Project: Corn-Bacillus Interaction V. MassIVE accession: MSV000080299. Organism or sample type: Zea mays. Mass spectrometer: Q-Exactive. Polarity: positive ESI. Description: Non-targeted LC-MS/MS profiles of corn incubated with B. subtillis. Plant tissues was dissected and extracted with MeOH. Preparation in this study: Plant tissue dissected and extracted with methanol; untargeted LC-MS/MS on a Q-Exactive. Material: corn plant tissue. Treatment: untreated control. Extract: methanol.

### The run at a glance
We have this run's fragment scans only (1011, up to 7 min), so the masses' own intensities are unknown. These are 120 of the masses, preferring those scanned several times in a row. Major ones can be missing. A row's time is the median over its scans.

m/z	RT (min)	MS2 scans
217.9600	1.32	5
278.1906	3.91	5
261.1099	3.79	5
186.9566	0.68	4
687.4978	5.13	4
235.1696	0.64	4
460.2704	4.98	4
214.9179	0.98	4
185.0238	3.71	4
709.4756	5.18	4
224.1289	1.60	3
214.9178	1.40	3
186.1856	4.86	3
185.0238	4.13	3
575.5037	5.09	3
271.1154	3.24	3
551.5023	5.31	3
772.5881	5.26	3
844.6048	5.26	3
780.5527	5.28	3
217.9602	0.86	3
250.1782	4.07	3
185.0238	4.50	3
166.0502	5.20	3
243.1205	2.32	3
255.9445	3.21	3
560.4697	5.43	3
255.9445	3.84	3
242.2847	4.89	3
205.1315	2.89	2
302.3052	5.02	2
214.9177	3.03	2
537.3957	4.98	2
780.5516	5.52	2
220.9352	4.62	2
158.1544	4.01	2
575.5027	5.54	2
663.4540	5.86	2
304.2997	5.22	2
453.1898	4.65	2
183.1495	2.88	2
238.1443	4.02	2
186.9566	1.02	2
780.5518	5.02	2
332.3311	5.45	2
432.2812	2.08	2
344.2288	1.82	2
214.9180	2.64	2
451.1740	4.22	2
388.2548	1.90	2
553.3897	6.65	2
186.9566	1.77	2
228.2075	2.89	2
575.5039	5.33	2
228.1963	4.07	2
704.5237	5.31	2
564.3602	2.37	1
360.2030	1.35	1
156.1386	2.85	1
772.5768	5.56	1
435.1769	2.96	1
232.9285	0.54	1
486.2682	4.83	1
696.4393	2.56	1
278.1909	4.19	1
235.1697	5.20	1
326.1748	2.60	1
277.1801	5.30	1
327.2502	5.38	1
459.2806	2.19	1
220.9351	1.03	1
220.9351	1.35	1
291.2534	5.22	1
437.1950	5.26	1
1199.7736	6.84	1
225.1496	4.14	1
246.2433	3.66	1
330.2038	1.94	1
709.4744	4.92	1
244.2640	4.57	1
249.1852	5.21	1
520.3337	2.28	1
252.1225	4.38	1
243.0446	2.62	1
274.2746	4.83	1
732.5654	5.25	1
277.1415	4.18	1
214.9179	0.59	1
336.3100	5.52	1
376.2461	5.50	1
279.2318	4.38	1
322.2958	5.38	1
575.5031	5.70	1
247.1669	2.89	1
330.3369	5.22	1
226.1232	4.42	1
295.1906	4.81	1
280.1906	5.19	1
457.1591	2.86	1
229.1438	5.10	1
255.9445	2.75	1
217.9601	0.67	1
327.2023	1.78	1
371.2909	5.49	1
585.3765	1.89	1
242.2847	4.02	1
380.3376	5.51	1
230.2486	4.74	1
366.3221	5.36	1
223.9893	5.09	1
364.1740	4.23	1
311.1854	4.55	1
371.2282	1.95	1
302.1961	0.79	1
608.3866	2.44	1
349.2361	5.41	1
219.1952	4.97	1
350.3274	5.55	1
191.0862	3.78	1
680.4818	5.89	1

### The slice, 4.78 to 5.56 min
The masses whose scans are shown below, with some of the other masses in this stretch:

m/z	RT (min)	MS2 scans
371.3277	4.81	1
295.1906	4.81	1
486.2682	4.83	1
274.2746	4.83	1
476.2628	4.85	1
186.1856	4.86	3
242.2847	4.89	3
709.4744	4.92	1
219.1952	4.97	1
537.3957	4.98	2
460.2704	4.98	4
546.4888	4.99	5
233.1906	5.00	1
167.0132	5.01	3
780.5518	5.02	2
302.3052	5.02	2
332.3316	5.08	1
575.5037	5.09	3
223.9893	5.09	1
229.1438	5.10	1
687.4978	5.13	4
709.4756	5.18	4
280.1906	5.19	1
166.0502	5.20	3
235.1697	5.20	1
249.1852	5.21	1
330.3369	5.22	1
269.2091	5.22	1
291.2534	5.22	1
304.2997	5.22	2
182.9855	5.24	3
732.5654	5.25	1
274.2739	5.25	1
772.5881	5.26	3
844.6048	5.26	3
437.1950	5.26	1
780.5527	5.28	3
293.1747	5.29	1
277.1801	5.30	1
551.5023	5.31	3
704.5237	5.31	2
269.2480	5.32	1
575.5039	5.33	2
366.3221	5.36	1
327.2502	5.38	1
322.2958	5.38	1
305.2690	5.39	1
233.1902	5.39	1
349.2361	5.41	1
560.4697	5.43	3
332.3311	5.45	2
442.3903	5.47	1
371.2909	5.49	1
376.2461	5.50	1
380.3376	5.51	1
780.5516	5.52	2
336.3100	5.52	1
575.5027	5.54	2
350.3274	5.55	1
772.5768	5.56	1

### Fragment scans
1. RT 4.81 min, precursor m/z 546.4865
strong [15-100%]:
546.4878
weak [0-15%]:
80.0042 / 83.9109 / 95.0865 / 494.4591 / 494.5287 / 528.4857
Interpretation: Best ion formula, uncertain: C35H64NO3+. This scan alone may not settle the call.

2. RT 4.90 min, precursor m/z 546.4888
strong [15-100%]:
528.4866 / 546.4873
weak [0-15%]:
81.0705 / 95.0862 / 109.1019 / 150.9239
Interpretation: Best ion formula, uncertain: C35H64NO3+. This scan alone may not settle the call.

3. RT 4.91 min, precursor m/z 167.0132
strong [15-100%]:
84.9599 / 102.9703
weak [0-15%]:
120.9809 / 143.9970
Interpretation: Likely inorganic or metal-containing ion.

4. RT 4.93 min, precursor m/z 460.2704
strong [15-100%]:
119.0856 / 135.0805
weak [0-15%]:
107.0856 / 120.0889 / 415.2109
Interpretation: C26H38NO6+; most likely C26H34O6 as [M+NH4]+. No structure assigned. This scan alone may not settle the call.
Assigned peaks:
107.0856: C8H11+
119.0856: C9H11+
135.0805: C9H11O+
415.2109: C24H31O6+ loss of C2H7N

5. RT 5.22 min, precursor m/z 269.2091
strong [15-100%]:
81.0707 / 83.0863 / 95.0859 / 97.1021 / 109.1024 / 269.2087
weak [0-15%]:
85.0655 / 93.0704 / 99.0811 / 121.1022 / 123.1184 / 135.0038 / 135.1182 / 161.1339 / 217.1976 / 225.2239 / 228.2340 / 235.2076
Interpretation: No confident match or formula.

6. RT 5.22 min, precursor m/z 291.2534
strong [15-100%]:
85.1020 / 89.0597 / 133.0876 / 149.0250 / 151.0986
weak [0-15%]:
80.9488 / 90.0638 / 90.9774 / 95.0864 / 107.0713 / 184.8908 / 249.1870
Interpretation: C16H35O4+; most likely C16H34O4 as [M+H]+. No structure assigned. This scan alone may not settle the call.
Possible structures for C16H34O4 [M+H]+ (probability):
2-[2-(2-decoxyethoxy)ethoxy]ethanol, CCCCCCCCCCOCCOCCOCCO (0.22)
2-[2-[2-(6-methylnonoxy)ethoxy]ethoxy]ethanol, CCCC(C)CCCCCOCCOCCOCCO (0.04)
2-[2-[2-(2-methylnonoxy)ethoxy]ethoxy]ethanol, CCCCCCCC(C)COCCOCCOCCO (0.03)
2-[2-[2-(3-methylnonoxy)ethoxy]ethoxy]ethanol, CCCCCCC(C)CCOCCOCCOCCO (0.03)
2-[2-[2-(6-ethyloctoxy)ethoxy]ethoxy]ethanol, CCC(CC)CCCCCOCCOCCOCCO (0.03)
none of these (0.65)
Assigned peaks:
85.1020: C6H13+
95.0864: C7H11+
107.0713: C4H11O3+

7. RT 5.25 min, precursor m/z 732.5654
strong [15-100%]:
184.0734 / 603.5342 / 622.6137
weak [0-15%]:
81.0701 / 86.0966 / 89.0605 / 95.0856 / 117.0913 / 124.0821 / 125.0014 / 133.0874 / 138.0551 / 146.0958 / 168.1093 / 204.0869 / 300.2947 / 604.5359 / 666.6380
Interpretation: Not annotated.

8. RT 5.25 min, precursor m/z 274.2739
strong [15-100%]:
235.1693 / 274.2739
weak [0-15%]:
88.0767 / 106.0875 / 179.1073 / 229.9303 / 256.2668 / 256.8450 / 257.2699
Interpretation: The ion is C16H36NO2+. This scan alone may not settle the call.

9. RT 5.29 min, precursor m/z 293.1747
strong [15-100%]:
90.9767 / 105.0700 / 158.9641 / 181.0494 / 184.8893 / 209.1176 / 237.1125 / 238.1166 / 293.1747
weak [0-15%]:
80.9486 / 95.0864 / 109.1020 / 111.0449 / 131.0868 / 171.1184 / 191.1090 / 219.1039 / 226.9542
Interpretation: Best ion formula, uncertain: C17H25O4+. This scan alone may not settle the call.
Assigned peaks:
95.0864: C7H11+
105.0700: C8H9+
109.1020: C8H13+
111.0449: C6H7O2+
181.0494: C9H9O4+
209.1176: C12H17O3+ loss of C5H8O
237.1125: C13H17O4+ loss of C4H8
293.1747: C17H25O4+ (precursor)

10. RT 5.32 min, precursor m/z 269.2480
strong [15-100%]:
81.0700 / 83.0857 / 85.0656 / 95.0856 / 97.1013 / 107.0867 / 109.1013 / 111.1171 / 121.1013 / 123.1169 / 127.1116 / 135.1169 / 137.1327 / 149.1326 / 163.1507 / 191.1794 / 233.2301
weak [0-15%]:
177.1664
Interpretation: C17H33O2+; most likely C17H32O2 as [M+H]+. No structure assigned.
Assigned peaks:
81.0700: C6H9+
83.0857: C6H11+
85.0656: C5H9O+
95.0856: C7H11+
97.1013: C7H13+
109.1013: C8H13+
111.1171: C8H15+
121.1013: C9H13+
123.1169: C9H15+
127.1116: C8H15O+
135.1169: C10H15+
137.1327: C10H17+
191.1794: C14H23+

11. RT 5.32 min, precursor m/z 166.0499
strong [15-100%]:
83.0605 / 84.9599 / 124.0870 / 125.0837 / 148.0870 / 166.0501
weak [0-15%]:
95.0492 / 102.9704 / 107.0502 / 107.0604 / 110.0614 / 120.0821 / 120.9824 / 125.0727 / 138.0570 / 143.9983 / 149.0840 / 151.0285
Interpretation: The ion is C8H8NO3+. This scan alone may not settle the call. Much of the strong signal is not assigned to this ion.

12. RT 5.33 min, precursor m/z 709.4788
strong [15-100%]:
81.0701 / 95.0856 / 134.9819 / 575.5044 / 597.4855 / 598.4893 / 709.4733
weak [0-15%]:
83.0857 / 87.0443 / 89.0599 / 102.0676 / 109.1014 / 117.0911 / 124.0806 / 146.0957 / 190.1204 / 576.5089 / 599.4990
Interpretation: C38H71NaO8P+; most likely C38H71O8P as [M+Na]+. No structure assigned.
Possible structures for C38H71O8P [M+Na]+ (probability):
CCCCCC=CCC=CCCCCCCCC(=O)OC(COC(=O)CCCCCCCCCCCCCCC)COP(=O)(O)OC (0.21)
CCCC=CCC=CCCCCCCCC(=O)OC(COC(=O)CCCCCCCCCCCCCCCCC)COP(=O)(O)OC (0.04)
CCCCCC=CCC=CCCCCCCCCCC(=O)OC(COC(=O)CCCCCCCCCCCCC)COP(=O)(O)OC (0.03)
CCCCCCC=CCC=CCCCCCCCC(=O)OC(COC(=O)CCCCCCCCCCCCCC)COP(=O)(O)OC (0.03)
none of these (0.69)
Assigned peaks:
81.0701: C6H9+
83.0857: C6H11+
87.0443: C4H7O2+
95.0856: C7H11+
109.1014: C8H13+
117.0911: C6H13O2+
134.9819: CH5NaO4P+
599.4990: C37H68NaO4+
709.4733: C38H71NaO8P+ (precursor)

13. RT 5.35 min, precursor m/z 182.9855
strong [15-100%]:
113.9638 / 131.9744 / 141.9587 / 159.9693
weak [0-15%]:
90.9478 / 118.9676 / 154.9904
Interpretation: Likely inorganic or metal-containing ion.

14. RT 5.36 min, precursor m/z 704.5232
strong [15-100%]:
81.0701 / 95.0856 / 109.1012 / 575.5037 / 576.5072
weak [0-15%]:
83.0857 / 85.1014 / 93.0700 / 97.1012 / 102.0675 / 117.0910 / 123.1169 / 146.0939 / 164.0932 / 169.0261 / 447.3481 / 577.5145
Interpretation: C38H75NO8P+; most likely C38H71O8P as [M+NH4]+. No structure assigned. Likely class: Glycerophospholipids.
Assigned peaks:
81.0701: C6H9+
83.0857: C6H11+
85.1014: C6H13+
93.0700: C7H9+
95.0856: C7H11+
97.1012: C7H13+
109.1012: C8H13+
117.0910: C6H13O2+
123.1169: C9H15+
169.0261: C4H10O5P+
575.5037: C37H67O4+

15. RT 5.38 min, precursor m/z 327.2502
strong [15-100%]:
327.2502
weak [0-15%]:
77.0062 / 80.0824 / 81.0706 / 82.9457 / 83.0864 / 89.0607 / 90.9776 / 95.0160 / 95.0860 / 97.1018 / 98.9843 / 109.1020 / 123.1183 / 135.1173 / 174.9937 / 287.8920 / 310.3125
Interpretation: The ion is C17H36NaO4+. This ion alone may not settle the call.

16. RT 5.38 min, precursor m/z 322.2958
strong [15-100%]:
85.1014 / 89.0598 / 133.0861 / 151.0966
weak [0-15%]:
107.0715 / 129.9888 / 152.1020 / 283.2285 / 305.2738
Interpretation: [M+NH4]+ of C17H36O4; a weak lead is 2-[2-(2-undecoxyethoxy)ethoxy]ethanol, CCCCCCCCCCCOCCOCCOCCO or something close to it. Likely class: Organooxygen compounds.
Assigned peaks:
85.1014: C6H13+
151.0966: C6H15O4+

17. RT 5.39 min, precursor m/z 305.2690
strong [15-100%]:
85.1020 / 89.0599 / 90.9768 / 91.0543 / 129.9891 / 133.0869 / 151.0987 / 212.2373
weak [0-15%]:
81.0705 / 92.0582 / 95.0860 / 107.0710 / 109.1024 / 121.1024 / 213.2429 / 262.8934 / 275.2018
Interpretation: Elutes with scan 16, and the two masses fit one molecule, C17H36O4, as [M+NH4]+ there and [M+H]+ here. [M+H]+ of C17H36O4; a weak lead is 2-[2-(2-undecoxyethoxy)ethoxy]ethanol, CCCCCCCCCCCOCCOCCOCCO or something close to it.
Assigned peaks:
81.0705: C6H9+
85.1020: C6H13+
91.0543: C7H7+
95.0860: C7H11+
107.0710: C4H11O3+

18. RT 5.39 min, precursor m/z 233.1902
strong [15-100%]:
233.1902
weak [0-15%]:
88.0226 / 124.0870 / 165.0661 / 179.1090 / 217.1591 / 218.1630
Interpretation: Best ion formula, uncertain: C16H25O+.
Possible structures for C16H24O [M+H]+ (probability):
1-(3,5-ditert-butylphenyl)ethanone, CC(=O)c1cc(C(C)(C)C)cc(C(C)(C)C)c1 (0.17)
none of these (0.83)
Assigned peaks:
217.1591: C15H21O+ loss of CH4
233.1902: C16H25O+ (precursor)

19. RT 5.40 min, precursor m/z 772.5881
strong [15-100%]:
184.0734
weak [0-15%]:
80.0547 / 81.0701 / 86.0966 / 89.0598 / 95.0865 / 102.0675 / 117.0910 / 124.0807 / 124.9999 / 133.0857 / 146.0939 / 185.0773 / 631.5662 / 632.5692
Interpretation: Best ion formula, uncertain: C43H83NO8P+. This scan alone may not settle the call.
Assigned peaks:
81.0701: C6H9+
86.0966: C5H12N+
95.0865: C7H11+
117.0910: C6H13O2+
124.9999: C2H6O4P+
184.0734: C5H15NO4P+
631.5662: C41H75O4+

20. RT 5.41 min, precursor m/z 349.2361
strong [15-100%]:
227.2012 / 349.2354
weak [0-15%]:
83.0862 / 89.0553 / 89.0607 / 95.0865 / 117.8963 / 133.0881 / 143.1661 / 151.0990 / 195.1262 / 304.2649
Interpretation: Best ion formula, uncertain: C19H34NaO4+. This scan alone may not settle the call.
Assigned peaks:
83.0862: C6H11+
95.0865: C7H11+
227.2012: C14H27O2+
349.2354: C19H34NaO4+ (precursor)

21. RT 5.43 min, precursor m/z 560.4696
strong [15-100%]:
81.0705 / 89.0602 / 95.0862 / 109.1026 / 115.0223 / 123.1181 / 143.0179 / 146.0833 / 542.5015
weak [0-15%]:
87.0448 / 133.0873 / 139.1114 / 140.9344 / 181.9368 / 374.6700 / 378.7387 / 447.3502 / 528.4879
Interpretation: Best ion formula, uncertain: C32H66NO4S+. This scan alone may not settle the call.

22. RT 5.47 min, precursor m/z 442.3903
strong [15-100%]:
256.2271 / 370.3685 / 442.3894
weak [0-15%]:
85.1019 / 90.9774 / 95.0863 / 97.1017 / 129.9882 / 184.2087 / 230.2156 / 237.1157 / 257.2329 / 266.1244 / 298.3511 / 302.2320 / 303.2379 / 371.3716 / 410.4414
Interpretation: Best ion formula, uncertain: C26H52NO4+.
Assigned peaks:
85.1019: C6H13+
95.0863: C7H11+
97.1017: C7H13+
256.2271: C15H30NO2+
302.2320: C16H32NO4+
370.3685: C23H48NO2+ loss of C3H4O2
442.3894: C26H52NO4+ (precursor)

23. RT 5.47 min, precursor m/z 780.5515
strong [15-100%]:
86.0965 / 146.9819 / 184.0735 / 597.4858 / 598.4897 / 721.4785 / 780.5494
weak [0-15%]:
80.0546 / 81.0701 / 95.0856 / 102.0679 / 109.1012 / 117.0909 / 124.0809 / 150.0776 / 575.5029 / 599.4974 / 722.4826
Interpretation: C42H80NNaO8P+; most likely C42H80NO8P as [M+Na]+. No structure assigned. Likely class: Glycerophospholipids.
Assigned peaks:
81.0701: C6H9+
86.0965: C5H12N+
95.0856: C7H11+
109.1012: C8H13+
117.0909: C6H13O2+
146.9819: C2H5NaO4P+
721.4785: C39H71NaO8P+ loss of C3H9N
722.4826: C39H72NaO8P+•
780.5494: C42H80NNaO8P+ (precursor)

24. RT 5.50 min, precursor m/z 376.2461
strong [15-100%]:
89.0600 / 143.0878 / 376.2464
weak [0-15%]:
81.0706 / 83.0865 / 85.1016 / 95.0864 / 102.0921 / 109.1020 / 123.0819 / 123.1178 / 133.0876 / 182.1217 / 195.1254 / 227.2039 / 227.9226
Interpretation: C20H35NNaO4+; most likely C20H35NO4 as [M+Na]+. No structure assigned.
Assigned peaks:
81.0706: C6H9+
83.0865: C6H11+
85.1016: C6H13+
95.0864: C7H11+
102.0921: C5H12NO+
109.1020: C8H13+
123.1178: C9H15+
195.1254: C11H17NO2+•
376.2464: C20H35NNaO4+ (precursor)

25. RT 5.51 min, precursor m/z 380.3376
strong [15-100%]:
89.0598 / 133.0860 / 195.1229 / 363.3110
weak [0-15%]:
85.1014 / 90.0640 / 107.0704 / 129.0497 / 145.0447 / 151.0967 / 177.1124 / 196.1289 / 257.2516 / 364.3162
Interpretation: Likely 3,6,9,12-Tetraoxatetracosan-1-ol, CCCCCCCCCCCCOCCOCCOCCOCCO or a close isomer (C20H42O5, [M+NH4]+). Likely class: Organooxygen compounds.
Assigned peaks:
85.1014: C6H13+
107.0704: C4H11O3+
151.0967: C6H15O4+
195.1229: C8H19O5+
363.3110: C20H43O5+ loss of NH3

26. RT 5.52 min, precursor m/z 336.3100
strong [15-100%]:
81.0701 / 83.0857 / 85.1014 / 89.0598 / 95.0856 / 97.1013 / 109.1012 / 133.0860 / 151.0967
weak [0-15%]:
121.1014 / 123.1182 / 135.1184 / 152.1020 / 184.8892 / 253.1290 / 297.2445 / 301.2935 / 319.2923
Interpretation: Likely Triethylene Glycol Monododecyl Ether, CCCCCCCCCCCCOCCOCCOCCO or a close isomer (C18H38O4, [M+NH4]+).
Assigned peaks:
81.0701: C6H9+
83.0857: C6H11+
85.1014: C6H13+
95.0856: C7H11+
97.1013: C7H13+
109.1012: C8H13+
121.1014: C9H13+
151.0967: C6H15O4+

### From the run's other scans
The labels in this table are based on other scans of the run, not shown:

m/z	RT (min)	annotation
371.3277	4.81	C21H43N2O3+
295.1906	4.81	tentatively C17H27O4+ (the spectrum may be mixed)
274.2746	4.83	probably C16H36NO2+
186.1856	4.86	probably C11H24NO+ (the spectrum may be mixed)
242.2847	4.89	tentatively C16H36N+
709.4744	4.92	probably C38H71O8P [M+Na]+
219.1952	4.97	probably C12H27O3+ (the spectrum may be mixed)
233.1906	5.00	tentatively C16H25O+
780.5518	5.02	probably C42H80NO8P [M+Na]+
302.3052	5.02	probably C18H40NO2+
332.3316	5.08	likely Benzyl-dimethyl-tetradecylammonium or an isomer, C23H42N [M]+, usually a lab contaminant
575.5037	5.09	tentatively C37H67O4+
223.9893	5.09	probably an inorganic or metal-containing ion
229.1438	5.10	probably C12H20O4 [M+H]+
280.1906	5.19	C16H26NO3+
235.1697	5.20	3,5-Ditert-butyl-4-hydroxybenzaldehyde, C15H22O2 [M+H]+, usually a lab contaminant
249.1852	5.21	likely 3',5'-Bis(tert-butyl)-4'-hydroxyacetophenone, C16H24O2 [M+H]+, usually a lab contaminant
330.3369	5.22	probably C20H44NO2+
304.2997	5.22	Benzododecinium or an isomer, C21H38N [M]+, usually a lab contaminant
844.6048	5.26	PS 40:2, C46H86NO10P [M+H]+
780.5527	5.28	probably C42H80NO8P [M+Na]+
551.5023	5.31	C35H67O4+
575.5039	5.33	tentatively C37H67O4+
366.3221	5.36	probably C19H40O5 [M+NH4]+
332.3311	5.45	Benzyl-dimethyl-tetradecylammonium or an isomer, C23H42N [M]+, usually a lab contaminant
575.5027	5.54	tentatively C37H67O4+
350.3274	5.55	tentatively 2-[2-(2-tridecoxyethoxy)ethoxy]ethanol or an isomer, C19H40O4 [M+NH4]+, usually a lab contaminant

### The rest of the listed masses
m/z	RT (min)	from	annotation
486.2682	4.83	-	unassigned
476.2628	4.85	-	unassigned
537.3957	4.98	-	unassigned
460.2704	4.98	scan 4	probably C26H34O6 [M+NH4]+
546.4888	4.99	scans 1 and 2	tentatively C35H64NO3+
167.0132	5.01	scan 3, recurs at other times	probably an inorganic or metal-containing ion (perhaps background, or a peak's tail)
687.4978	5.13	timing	probably [M+H]+ of the molecule that gives 709.4756 (C38H71O8P)
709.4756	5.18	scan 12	probably C38H71O8P [M+Na]+
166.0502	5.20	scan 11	probably C8H8NO3+ (the spectrum may be mixed)
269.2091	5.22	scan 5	unassigned
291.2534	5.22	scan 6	probably C16H34O4 [M+H]+
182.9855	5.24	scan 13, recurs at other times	probably an inorganic or metal-containing ion (perhaps background, or a peak's tail)
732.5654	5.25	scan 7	unassigned
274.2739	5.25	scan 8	probably C16H36NO2+
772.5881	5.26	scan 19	tentatively C43H83NO8P+
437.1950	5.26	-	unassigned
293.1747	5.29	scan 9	tentatively C17H25O4+
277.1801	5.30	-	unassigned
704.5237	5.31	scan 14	probably C38H71O8P [M+NH4]+
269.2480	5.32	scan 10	probably C17H32O2 [M+H]+
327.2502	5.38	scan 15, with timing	probably [M+Na]+ of the molecule that gives 305.2690 (tentatively 2-[2-(2-undecoxyethoxy)ethoxy]ethanol or an isomer), usually a lab contaminant
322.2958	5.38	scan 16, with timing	probably [M+NH4]+ of the molecule that gives 305.2690 (tentatively 2-[2-(2-undecoxyethoxy)ethoxy]ethanol or an isomer), usually a lab contaminant
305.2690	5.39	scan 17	tentatively 2-[2-(2-undecoxyethoxy)ethoxy]ethanol or an isomer, C17H36O4 [M+H]+, usually a lab contaminant
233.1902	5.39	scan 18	tentatively C16H25O+
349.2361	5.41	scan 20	tentatively C19H34NaO4+
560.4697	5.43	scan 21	tentatively C32H66NO4S+
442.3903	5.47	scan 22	tentatively C26H52NO4+
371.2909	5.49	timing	probably [M+NH4]+ of the molecule that gives 376.2461 (C20H35NO4)
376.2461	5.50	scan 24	probably C20H35NO4 [M+Na]+
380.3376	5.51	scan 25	likely 3,6,9,12-Tetraoxatetracosan-1-ol or an isomer, C20H42O5 [M+NH4]+, usually a lab contaminant
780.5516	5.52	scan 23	probably C42H80NO8P [M+Na]+
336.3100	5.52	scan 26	likely Triethylene Glycol Monododecyl Ether or an isomer, C18H38O4 [M+NH4]+, usually a lab contaminant
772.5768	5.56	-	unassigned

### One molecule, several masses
- At 5.18 min, 2 masses probably come from one molecule, C38H71O8P: 709.4756 [M+Na]+ and 687.4978 [M+H]+.
- At 5.39 min, 3 masses probably come from one molecule, tentatively 2-[2-(2-undecoxyethoxy)ethoxy]ethanol or an isomer (C17H36O4), usually a lab contaminant: 305.2690 [M+H]+, 327.2502 [M+Na]+ and 322.2958 [M+NH4]+.
- At 5.50 min, 2 masses probably come from one molecule, C20H35NO4: 376.2461 [M+Na]+ and 371.2909 [M+NH4]+.